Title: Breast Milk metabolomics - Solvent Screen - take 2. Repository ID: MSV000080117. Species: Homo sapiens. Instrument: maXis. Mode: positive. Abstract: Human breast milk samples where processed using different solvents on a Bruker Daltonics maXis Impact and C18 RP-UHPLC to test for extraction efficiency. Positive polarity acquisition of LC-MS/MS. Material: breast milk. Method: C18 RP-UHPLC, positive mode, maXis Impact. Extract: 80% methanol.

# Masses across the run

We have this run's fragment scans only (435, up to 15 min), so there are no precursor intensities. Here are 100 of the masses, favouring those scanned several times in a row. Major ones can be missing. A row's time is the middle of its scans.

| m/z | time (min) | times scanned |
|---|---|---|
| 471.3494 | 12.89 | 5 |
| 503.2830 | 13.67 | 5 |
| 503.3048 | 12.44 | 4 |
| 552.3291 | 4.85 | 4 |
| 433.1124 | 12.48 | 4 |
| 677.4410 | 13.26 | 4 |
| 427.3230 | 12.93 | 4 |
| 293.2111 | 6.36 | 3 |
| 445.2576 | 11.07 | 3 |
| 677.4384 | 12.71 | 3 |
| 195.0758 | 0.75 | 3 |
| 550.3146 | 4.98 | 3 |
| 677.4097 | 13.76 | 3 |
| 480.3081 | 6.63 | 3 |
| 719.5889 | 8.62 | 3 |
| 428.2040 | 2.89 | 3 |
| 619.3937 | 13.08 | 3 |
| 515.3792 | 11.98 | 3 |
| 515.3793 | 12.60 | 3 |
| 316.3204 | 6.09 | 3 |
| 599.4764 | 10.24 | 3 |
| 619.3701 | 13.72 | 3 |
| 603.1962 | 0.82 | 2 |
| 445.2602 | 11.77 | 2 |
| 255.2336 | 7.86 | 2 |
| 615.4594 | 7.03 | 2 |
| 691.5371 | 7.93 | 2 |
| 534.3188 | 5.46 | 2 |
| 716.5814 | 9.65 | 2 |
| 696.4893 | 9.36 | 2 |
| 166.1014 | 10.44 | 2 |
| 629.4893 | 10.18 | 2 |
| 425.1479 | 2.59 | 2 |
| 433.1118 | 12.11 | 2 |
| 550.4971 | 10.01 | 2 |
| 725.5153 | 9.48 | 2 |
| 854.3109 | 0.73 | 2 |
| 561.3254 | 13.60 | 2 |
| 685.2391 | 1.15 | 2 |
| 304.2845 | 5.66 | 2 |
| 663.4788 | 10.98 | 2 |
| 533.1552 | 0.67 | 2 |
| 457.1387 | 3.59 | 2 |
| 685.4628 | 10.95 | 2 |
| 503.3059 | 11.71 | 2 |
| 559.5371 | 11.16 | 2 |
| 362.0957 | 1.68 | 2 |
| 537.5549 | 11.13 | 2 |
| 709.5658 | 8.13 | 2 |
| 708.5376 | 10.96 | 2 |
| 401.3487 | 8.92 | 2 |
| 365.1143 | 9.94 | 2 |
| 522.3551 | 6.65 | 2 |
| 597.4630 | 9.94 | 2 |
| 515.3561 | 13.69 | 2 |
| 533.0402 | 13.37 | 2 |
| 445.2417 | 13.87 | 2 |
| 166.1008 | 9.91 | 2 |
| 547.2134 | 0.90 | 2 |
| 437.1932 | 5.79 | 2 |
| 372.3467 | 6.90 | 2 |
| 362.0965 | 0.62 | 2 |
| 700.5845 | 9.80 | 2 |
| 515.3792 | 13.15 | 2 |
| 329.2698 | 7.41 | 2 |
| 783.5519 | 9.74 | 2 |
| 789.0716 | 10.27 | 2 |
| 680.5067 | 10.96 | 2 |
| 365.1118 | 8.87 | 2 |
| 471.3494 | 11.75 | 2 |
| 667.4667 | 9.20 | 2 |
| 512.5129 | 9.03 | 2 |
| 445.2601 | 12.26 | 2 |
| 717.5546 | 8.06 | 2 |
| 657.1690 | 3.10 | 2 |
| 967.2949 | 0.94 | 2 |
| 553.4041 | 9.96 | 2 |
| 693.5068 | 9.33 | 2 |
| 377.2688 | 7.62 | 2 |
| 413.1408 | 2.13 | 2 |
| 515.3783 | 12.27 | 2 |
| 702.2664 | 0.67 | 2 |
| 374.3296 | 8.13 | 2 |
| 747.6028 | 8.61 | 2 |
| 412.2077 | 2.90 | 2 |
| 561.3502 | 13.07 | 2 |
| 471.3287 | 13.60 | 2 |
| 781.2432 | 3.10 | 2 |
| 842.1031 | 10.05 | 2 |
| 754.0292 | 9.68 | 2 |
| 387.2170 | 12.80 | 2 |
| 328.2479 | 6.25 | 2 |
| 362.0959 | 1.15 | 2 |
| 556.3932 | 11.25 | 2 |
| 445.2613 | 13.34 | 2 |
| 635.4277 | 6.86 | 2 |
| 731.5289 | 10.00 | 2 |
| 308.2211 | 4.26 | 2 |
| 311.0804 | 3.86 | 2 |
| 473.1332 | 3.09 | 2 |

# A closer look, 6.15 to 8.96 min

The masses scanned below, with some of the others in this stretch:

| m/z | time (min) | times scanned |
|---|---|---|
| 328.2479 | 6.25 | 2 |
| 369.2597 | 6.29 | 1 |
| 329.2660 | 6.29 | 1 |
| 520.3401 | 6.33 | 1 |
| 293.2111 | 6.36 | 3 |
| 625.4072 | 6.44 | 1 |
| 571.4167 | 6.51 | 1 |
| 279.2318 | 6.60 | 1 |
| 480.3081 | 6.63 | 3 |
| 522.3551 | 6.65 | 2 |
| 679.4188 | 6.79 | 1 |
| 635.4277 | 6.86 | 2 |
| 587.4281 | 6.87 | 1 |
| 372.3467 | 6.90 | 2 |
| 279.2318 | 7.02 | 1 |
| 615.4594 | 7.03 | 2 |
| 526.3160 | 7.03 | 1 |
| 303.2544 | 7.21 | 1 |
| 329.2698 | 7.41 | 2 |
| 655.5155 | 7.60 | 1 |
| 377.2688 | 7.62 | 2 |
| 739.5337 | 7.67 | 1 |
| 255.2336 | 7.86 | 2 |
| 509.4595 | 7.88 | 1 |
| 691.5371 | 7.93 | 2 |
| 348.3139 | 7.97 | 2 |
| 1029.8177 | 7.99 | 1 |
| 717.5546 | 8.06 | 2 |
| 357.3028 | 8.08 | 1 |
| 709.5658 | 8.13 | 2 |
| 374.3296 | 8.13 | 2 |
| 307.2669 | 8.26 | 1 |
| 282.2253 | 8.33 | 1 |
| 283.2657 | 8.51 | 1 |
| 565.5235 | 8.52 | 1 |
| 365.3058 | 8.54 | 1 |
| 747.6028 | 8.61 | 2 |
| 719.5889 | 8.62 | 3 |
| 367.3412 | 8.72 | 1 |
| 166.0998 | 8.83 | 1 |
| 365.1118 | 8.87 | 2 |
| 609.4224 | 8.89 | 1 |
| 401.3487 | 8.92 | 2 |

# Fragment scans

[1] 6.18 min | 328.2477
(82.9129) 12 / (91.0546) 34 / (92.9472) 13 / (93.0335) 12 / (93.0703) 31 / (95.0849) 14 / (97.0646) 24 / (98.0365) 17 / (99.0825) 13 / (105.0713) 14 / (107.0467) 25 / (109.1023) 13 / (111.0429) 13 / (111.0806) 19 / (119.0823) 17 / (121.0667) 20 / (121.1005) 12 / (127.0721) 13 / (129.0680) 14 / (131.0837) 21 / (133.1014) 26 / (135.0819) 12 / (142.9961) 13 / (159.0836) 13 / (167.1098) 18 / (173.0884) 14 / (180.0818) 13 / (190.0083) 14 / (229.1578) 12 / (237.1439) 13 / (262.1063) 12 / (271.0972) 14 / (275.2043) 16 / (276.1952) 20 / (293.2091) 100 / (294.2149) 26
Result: Best ion formula, uncertain: C18H34NO4+. (p = 0.80).
Peaks: 293.2091 C18H29O3+ loss of H2O + NH3 | 276.1952 C17H26NO2+ | 229.1578 C16H21O+ | 135.0819 C9H11O+ | 133.1014 C10H13+ | 131.0837 C10H11+ | 129.0680 C10H9+ | 121.1005 C9H13+ | 111.0806 C7H11O+ | 111.0429 C6H7O2+ | 109.1023 C8H13+ | 105.0713 C8H9+ | 97.0646 C6H9O+ | 95.0849 C7H11+ | 93.0703 C7H9+ | 93.0335 C6H5O+ | 91.0546 C7H7+

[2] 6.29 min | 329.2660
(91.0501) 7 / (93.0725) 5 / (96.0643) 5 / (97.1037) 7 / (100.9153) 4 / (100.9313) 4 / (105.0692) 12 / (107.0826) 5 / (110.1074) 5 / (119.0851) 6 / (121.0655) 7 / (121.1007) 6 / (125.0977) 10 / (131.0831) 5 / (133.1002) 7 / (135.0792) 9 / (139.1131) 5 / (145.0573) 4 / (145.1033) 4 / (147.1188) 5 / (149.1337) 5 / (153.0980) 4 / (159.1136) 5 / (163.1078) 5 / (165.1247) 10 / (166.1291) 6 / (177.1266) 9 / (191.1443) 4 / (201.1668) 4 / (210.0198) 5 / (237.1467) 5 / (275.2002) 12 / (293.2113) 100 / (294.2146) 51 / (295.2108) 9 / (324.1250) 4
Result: Best ion formula, uncertain: C19H37O4+. This spectrum alone may not be enough to confirm it. Some main peaks are unassigned, so the spectrum may be mixed.

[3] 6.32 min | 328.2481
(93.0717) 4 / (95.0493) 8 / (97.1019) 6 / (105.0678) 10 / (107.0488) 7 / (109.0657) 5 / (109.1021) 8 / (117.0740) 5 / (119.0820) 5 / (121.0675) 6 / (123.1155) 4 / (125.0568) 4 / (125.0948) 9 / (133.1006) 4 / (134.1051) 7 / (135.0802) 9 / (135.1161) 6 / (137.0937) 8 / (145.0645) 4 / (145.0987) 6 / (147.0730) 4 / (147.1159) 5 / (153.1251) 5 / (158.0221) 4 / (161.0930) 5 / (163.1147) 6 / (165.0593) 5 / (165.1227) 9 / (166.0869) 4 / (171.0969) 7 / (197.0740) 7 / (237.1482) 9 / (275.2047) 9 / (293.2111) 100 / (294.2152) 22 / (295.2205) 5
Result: Ion formula C18H34NO4+; adduct and structure open. A better scan would help confirm this. (p = 0.92).
Peaks: 293.2111 C18H29O3+ loss of H2O + NH3 | 166.0869 C9H12NO2+ | 147.1159 C11H15+ | 145.0645 C10H9O+ | 135.1161 C10H15+ | 135.0802 C9H11O+ | 133.1006 C10H13+ | 125.0948 C8H13O+ | 123.1155 C9H15+ | 109.1021 C8H13+ | 109.0657 C7H9O+ | 107.0488 C7H7O+ | 97.1019 C7H13+ | 95.0493 C6H7O+

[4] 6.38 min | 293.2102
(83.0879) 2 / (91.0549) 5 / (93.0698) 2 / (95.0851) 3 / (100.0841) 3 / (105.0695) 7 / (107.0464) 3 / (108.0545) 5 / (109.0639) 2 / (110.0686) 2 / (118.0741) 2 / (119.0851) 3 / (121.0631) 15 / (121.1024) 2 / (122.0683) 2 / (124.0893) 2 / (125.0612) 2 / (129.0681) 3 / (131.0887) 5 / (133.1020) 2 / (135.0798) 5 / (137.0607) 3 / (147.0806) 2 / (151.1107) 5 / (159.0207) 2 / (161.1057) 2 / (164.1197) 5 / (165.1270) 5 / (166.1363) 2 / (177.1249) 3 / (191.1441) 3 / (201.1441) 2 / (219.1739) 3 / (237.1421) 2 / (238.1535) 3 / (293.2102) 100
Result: Best ion formula, uncertain: C18H29O3+. (p = 0.79).
Peaks: 293.2102 C18H29O3+ precursor | 219.1739 C15H23O+ loss of C3H6O2 | 191.1441 C13H19O+ | 165.1270 C11H17O+ | 151.1107 C10H15O+ | 147.0806 C10H11O+ | 137.0607 C8H9O2+ | 135.0798 C9H11O+ | 133.1020 C10H13+ | 129.0681 C10H9+ | 125.0612 C7H9O2+ | 121.1024 C9H13+ | 121.0631 C8H9O+ | 119.0851 C9H11+ | 109.0639 C7H9O+ | 105.0695 C8H9+ | 95.0851 C7H11+ | 93.0698 C7H9+ | 91.0549 C7H7+

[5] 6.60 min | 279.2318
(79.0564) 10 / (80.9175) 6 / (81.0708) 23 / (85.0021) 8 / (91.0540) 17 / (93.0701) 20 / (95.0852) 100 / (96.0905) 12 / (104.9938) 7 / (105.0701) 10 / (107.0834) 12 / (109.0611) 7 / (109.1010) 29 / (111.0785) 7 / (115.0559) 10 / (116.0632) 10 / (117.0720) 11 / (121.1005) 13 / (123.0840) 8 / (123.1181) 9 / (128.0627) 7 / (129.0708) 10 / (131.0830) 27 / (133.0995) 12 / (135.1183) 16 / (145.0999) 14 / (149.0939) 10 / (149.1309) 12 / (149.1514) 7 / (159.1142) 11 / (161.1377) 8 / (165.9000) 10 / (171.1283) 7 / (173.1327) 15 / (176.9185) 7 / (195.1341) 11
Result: Likely the lipid FA 18:3 (C18H30O2, [M+H]+). (p = 0.77).
Peaks: 149.1309 C11H17+ | 145.0999 C11H13+ | 135.1183 C10H15+ | 133.0995 C10H13+ | 129.0708 C10H9+ | 123.1181 C9H15+ | 121.1005 C9H13+ | 115.0559 C9H7+ | 111.0785 C7H11O+ | 109.1010 C8H13+ | 105.0701 C8H9+ | 95.0852 C7H11+ | 93.0701 C7H9+ | 91.0540 C7H7+ | 81.0708 C6H9+

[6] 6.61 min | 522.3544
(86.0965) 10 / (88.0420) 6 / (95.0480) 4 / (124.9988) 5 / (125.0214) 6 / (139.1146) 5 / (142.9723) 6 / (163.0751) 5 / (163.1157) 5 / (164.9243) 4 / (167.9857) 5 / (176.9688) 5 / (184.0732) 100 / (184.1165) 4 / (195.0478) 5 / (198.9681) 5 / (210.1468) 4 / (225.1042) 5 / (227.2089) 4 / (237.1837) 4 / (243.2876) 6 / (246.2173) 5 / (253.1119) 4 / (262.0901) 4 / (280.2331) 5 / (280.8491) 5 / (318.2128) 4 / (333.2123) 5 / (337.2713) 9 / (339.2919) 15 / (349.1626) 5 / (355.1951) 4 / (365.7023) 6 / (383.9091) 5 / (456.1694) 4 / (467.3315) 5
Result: Best ion formula, uncertain: C26H53NO7P+. (p = 0.79). Likely class: Glycerophospholipids.
Peaks: 337.2713 C21H37O3+ | 237.1837 C15H25O2+ | 210.1468 C12H20NO2+ | 184.0732 C5H15NO4P+ | 163.0751 C10H11O2+ | 142.9723 CH4O6P+ | 125.0214 C6H5O3+ | 124.9988 C2H6O4P+ | 95.0480 C6H7O+ | 86.0965 C5H12N+

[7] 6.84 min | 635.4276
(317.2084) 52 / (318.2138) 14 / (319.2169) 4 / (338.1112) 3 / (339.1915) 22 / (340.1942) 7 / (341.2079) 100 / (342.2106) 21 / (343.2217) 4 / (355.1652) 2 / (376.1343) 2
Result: Unknown.

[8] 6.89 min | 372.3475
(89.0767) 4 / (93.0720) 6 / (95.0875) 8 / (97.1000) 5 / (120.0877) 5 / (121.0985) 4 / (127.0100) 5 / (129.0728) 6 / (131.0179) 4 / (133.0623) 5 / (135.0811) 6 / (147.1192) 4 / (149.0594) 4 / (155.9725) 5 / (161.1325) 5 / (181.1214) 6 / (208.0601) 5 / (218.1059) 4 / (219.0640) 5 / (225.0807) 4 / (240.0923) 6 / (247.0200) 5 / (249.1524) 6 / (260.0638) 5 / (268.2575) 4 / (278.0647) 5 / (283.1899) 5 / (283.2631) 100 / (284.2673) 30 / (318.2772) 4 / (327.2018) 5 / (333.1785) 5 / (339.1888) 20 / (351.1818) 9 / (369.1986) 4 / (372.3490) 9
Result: Best ion formula, uncertain: C22H46NO3+. (p = 0.70).
Peaks: 372.3490 C22H46NO3+ precursor | 283.2631 C18H35O2+ loss of C4H11NO | 181.1214 C11H17O2+ | 161.1325 C12H17+ | 135.0811 C9H11O+ | 97.1000 C7H13+
Possible structures for C22H42O3 [M+NH4]+ (probability): 0.05 3-hydroxybutyl (Z)-octadec-9-enoate, CCCCCCCCC=CCCCCCCCC(=O)OCCC(C)O | 0.05 4-hydroxybutyl (Z)-octadec-9-enoate, CCCCCCCCC=CCCCCCCCC(=O)OCCCCO | 0.90 none of these

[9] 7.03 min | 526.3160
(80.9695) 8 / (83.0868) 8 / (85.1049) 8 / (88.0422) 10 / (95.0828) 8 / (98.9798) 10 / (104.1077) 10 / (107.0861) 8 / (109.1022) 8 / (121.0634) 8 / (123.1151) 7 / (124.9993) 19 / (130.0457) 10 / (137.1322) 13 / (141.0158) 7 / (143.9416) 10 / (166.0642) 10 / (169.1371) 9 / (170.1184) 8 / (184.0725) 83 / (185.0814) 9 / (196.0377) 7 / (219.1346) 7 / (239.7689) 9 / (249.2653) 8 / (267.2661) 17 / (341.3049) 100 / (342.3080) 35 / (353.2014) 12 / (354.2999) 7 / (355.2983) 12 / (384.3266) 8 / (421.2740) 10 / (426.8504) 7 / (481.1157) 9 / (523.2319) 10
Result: Likely the lipid LPS 18:0 (C24H48NO9P, [M+H]+). (p = 0.76).
Peaks: 421.2740 C21H42O6P+ | 354.2999 C21H40NO3+ | 341.3049 C21H41O3+ | 267.2661 C18H35O+ | 185.0814 C9H13O4+ | 184.0725 C5H15NO4P+ | 170.1184 C9H16NO2+ | 137.1322 C10H17+ | 124.9993 C2H6O4P+ | 123.1151 C9H15+ | 121.0634 C8H9O+ | 109.1022 C8H13+ | 107.0861 C8H11+ | 104.1077 C5H14NO+ | 83.0868 C6H11+

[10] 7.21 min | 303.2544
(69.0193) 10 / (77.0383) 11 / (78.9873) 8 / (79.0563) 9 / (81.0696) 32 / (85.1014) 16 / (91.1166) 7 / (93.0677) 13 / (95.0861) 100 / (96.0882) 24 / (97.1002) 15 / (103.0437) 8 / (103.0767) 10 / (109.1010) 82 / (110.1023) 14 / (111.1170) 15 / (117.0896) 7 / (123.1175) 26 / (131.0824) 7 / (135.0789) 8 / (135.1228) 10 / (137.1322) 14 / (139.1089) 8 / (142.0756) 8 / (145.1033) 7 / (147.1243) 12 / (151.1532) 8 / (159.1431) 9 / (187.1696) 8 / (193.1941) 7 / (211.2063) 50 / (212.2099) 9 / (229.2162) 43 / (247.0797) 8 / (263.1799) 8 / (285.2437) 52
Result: C17H35O4+; most likely C17H34O4 as [M+H]+. No structure assigned. (p = 0.96). Likely class: Glycerolipids.
Peaks: 285.2437 C17H33O3+ loss of H2O | 229.2162 C14H29O2+ loss of C3H6O2 | 211.2063 C14H27O+ loss of C3H8O3 | 193.1941 C14H25+ | 187.1696 C11H23O2+ | 137.1322 C10H17+ | 135.0789 C9H11O+ | 123.1175 C9H15+ | 117.0896 C6H13O2+ | 111.1170 C8H15+ | 109.1010 C8H13+ | 103.0767 C5H11O2+ | 97.1002 C7H13+ | 95.0861 C7H11+ | 85.1014 C6H13+ | 81.0696 C6H9+ | 77.0383 C6H5+

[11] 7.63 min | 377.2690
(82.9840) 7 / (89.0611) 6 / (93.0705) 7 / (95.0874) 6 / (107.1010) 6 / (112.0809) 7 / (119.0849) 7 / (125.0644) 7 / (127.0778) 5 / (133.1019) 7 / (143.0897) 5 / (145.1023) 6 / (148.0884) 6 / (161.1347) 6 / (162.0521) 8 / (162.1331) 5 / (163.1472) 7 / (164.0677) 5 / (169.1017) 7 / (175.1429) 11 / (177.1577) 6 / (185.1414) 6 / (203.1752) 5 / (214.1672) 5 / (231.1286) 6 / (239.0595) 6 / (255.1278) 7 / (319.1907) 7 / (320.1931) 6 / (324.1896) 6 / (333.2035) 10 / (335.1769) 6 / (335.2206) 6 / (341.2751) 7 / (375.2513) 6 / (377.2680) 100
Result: Best ion formula, uncertain: C23H37O4+.

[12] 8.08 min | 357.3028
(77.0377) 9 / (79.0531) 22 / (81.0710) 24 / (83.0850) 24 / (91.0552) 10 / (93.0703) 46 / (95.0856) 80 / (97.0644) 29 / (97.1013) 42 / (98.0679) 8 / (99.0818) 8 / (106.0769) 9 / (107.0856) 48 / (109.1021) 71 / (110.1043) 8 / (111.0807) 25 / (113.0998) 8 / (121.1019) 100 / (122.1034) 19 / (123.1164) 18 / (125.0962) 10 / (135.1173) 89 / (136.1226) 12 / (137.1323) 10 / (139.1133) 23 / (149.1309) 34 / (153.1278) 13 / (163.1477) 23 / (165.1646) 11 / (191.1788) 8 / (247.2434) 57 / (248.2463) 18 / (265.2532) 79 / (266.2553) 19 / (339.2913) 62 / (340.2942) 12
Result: [M+H]+ of MG 18:1, C21H40O4; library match, given at the level the spectrum supports. Compound class: monoacylglycerol.
Peaks: 339.2913 C21H39O3+ loss of H2O | 265.2532 C18H33O+ loss of C3H8O3 | 247.2434 C18H31+ | 191.1788 C14H23+ | 165.1646 C12H21+ | 163.1477 C12H19+ | 153.1278 C10H17O+ | 149.1309 C11H17+ | 139.1133 C9H15O+ | 137.1323 C10H17+ | 135.1173 C10H15+ | 125.0962 C8H13O+ | 123.1164 C9H15+ | 121.1019 C9H13+ | 111.0807 C7H11O+ | 109.1021 C8H13+ | 107.0856 C8H11+ | 97.1013 C7H13+ | 97.0644 C6H9O+ | 95.0856 C7H11+ | 93.0703 C7H9+ | 83.0850 C6H11+ | 81.0710 C6H9+

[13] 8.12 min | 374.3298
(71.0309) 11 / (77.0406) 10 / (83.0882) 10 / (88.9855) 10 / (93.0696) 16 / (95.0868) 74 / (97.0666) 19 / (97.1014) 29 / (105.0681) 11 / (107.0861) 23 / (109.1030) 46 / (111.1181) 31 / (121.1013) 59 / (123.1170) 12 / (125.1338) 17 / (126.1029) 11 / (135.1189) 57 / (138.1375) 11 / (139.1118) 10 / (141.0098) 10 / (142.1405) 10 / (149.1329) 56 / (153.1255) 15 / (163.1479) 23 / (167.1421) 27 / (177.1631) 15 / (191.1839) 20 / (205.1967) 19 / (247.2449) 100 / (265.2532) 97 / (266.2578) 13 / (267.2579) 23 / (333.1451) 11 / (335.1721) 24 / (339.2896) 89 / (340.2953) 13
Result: Elutes with scan 12, and the two masses fit one molecule, C21H40O4, as [M+H]+ there and [M+NH4]+ here. The ion is then C21H44NO4+.
Peaks: 339.2896 C21H39O3+ loss of H2O + NH3 | 265.2532 C18H33O+ | 205.1967 C15H25+ | 177.1631 C13H21+ | 167.1421 C11H19O+ | 163.1479 C12H19+ | 153.1255 C10H17O+ | 149.1329 C11H17+ | 139.1118 C9H15O+ | 125.1338 C9H17+ | 123.1170 C9H15+ | 121.1013 C9H13+ | 111.1181 C8H15+ | 107.0861 C8H11+ | 105.0681 C8H9+ | 97.1014 C7H13+ | 95.0868 C7H11+ | 93.0696 C7H9+ | 88.9855 C2HO4+

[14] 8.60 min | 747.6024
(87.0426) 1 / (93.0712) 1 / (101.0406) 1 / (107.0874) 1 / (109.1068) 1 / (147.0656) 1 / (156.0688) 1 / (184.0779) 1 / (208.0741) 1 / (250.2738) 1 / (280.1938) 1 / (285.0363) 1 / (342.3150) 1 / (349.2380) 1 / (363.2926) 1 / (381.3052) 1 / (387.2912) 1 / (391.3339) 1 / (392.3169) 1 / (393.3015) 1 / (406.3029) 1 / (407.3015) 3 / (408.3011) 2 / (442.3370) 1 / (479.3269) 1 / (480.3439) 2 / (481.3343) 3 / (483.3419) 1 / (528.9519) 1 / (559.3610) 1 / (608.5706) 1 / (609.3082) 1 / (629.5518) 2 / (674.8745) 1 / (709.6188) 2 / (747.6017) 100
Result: Low-mass fragments fit 93.0712 C7H9+, 87.0426 C4H7O2+. Candidate ion formulas, none certain: C41H84N2O7P+ 0.12.

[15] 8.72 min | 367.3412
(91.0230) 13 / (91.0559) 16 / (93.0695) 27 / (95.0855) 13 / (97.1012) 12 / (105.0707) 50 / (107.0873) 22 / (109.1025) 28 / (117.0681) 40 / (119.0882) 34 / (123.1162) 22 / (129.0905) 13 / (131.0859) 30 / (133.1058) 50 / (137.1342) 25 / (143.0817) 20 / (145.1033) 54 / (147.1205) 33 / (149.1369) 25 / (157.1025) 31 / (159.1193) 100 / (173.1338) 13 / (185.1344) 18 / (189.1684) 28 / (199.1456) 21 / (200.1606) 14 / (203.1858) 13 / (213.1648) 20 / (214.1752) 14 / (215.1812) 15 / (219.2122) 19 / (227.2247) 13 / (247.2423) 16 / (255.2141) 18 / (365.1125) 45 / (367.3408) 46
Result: Low-mass fragments fit 131.0859 C10H11+, 109.1025 C8H13+, 97.1012 C7H13+.

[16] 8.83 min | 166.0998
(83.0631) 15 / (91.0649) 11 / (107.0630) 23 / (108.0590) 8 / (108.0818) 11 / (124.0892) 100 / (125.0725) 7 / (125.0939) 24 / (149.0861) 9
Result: C8H12N3O+; most likely C8H11N3O as [M+H]+. No structure assigned.

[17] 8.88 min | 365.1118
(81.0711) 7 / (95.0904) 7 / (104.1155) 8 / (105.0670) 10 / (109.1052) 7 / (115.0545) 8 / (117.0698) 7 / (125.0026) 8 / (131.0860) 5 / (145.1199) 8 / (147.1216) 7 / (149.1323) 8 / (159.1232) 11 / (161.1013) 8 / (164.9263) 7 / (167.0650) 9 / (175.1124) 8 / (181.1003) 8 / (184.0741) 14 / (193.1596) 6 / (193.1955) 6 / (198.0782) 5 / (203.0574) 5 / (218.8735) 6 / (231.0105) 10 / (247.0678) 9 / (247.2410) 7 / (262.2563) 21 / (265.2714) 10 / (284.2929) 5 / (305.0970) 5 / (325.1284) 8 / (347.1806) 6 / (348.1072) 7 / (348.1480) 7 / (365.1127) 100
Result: Losses from the precursor: C6H10O5 to 203.0574. Low-mass fragments fit 131.0860 C10H11+, 81.0711 C6H9+.

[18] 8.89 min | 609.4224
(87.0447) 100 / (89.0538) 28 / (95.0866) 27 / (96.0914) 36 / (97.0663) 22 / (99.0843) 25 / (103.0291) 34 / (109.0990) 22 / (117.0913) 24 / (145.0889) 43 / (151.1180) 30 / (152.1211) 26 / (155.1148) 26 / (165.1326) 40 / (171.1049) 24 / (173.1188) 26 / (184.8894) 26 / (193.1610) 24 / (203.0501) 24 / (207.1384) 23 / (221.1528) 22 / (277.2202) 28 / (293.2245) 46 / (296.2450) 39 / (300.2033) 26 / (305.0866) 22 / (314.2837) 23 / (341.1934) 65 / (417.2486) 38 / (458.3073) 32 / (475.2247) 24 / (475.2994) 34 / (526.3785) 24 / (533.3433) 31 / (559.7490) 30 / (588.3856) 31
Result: Low-mass fragments fit 97.0663 C6H9O+, 95.0866 C7H11+, 87.0447 C4H7O2+.

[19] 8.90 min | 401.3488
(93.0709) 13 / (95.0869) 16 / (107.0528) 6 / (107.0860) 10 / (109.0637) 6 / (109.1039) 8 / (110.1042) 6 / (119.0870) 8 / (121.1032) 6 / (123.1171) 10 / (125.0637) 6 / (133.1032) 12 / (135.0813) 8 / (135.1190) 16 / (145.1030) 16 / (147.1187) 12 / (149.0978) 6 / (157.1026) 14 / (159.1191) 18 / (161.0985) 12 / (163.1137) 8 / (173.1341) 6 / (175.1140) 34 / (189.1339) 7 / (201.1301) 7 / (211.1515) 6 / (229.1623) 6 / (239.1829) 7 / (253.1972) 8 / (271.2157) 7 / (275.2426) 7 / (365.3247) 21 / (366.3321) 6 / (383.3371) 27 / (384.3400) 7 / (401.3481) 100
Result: Losses from the precursor: H2O to 383.3371, 2 H2O to 365.3247. Low-mass fragments fit 123.1171 C9H15+, 107.0860 C8H11+, 95.0869 C7H11+, 93.0709 C7H9+.

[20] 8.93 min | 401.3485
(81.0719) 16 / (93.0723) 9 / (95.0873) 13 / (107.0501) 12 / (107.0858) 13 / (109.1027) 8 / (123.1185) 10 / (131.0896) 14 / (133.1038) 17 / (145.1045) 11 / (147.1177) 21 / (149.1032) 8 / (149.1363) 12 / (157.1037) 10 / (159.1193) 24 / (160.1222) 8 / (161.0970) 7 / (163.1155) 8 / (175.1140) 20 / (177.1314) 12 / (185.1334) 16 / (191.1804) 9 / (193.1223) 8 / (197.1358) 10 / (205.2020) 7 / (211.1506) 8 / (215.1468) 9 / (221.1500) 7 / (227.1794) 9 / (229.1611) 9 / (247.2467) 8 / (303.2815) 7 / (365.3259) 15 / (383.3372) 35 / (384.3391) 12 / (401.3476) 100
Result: Losses from the precursor: H2O to 383.3372, 2 H2O to 365.3259. Low-mass fragments fit 123.1185 C9H15+, 109.1027 C8H13+.

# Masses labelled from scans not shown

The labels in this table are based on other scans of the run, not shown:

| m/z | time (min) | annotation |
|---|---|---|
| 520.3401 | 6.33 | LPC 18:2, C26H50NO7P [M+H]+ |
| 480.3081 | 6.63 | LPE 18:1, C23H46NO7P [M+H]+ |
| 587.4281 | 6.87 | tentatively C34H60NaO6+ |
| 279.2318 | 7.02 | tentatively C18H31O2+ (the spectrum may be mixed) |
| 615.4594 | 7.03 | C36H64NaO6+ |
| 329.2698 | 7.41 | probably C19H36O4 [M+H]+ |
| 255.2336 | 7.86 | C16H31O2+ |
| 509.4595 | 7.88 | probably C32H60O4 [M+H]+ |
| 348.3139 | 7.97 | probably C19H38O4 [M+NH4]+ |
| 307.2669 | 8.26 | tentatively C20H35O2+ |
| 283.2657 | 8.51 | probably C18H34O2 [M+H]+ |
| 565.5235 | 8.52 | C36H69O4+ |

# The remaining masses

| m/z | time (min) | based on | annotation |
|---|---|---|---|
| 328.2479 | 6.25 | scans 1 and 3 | tentatively C18H34NO4+ |
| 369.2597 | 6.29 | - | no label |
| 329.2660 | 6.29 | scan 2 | tentatively C19H37O4+ (the spectrum may be mixed) |
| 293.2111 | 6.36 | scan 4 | tentatively C18H29O3+ |
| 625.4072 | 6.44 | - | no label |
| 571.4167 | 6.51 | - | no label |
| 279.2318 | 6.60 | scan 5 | likely FA 18:3, C18H30O2 [M+H]+ |
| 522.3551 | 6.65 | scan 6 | tentatively C26H53NO7P+ |
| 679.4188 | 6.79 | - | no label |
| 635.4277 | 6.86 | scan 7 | no label |
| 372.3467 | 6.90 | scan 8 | tentatively C22H46NO3+ |
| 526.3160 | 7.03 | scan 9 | likely LPS 18:0, C24H48NO9P [M+H]+ |
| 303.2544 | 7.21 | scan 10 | probably C17H34O4 [M+H]+ |
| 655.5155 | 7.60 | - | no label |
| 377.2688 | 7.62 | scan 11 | tentatively C23H37O4+ |
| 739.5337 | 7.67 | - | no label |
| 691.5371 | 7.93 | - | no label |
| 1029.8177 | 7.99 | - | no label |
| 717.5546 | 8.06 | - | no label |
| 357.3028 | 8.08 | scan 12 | putatively MG 18:1, C21H40O4 [M+H]+ |
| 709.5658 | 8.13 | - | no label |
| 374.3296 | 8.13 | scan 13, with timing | probably [M+NH4]+ of the molecule that gives 357.3028 (putatively MG 18:1) |
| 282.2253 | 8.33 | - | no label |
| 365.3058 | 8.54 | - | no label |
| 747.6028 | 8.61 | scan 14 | no label |
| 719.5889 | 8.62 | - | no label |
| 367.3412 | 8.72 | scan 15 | no label |
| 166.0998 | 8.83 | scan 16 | probably C8H11N3O [M+H]+ |
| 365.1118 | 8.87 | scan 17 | no label |
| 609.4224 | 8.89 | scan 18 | no label |
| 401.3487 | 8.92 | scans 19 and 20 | no label |

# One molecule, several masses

- At 8.08 min, 2 masses probably come from one molecule, putatively MG 18:1 (C21H40O4): 357.3028 [M+H]+ and 374.3296 [M+NH4]+.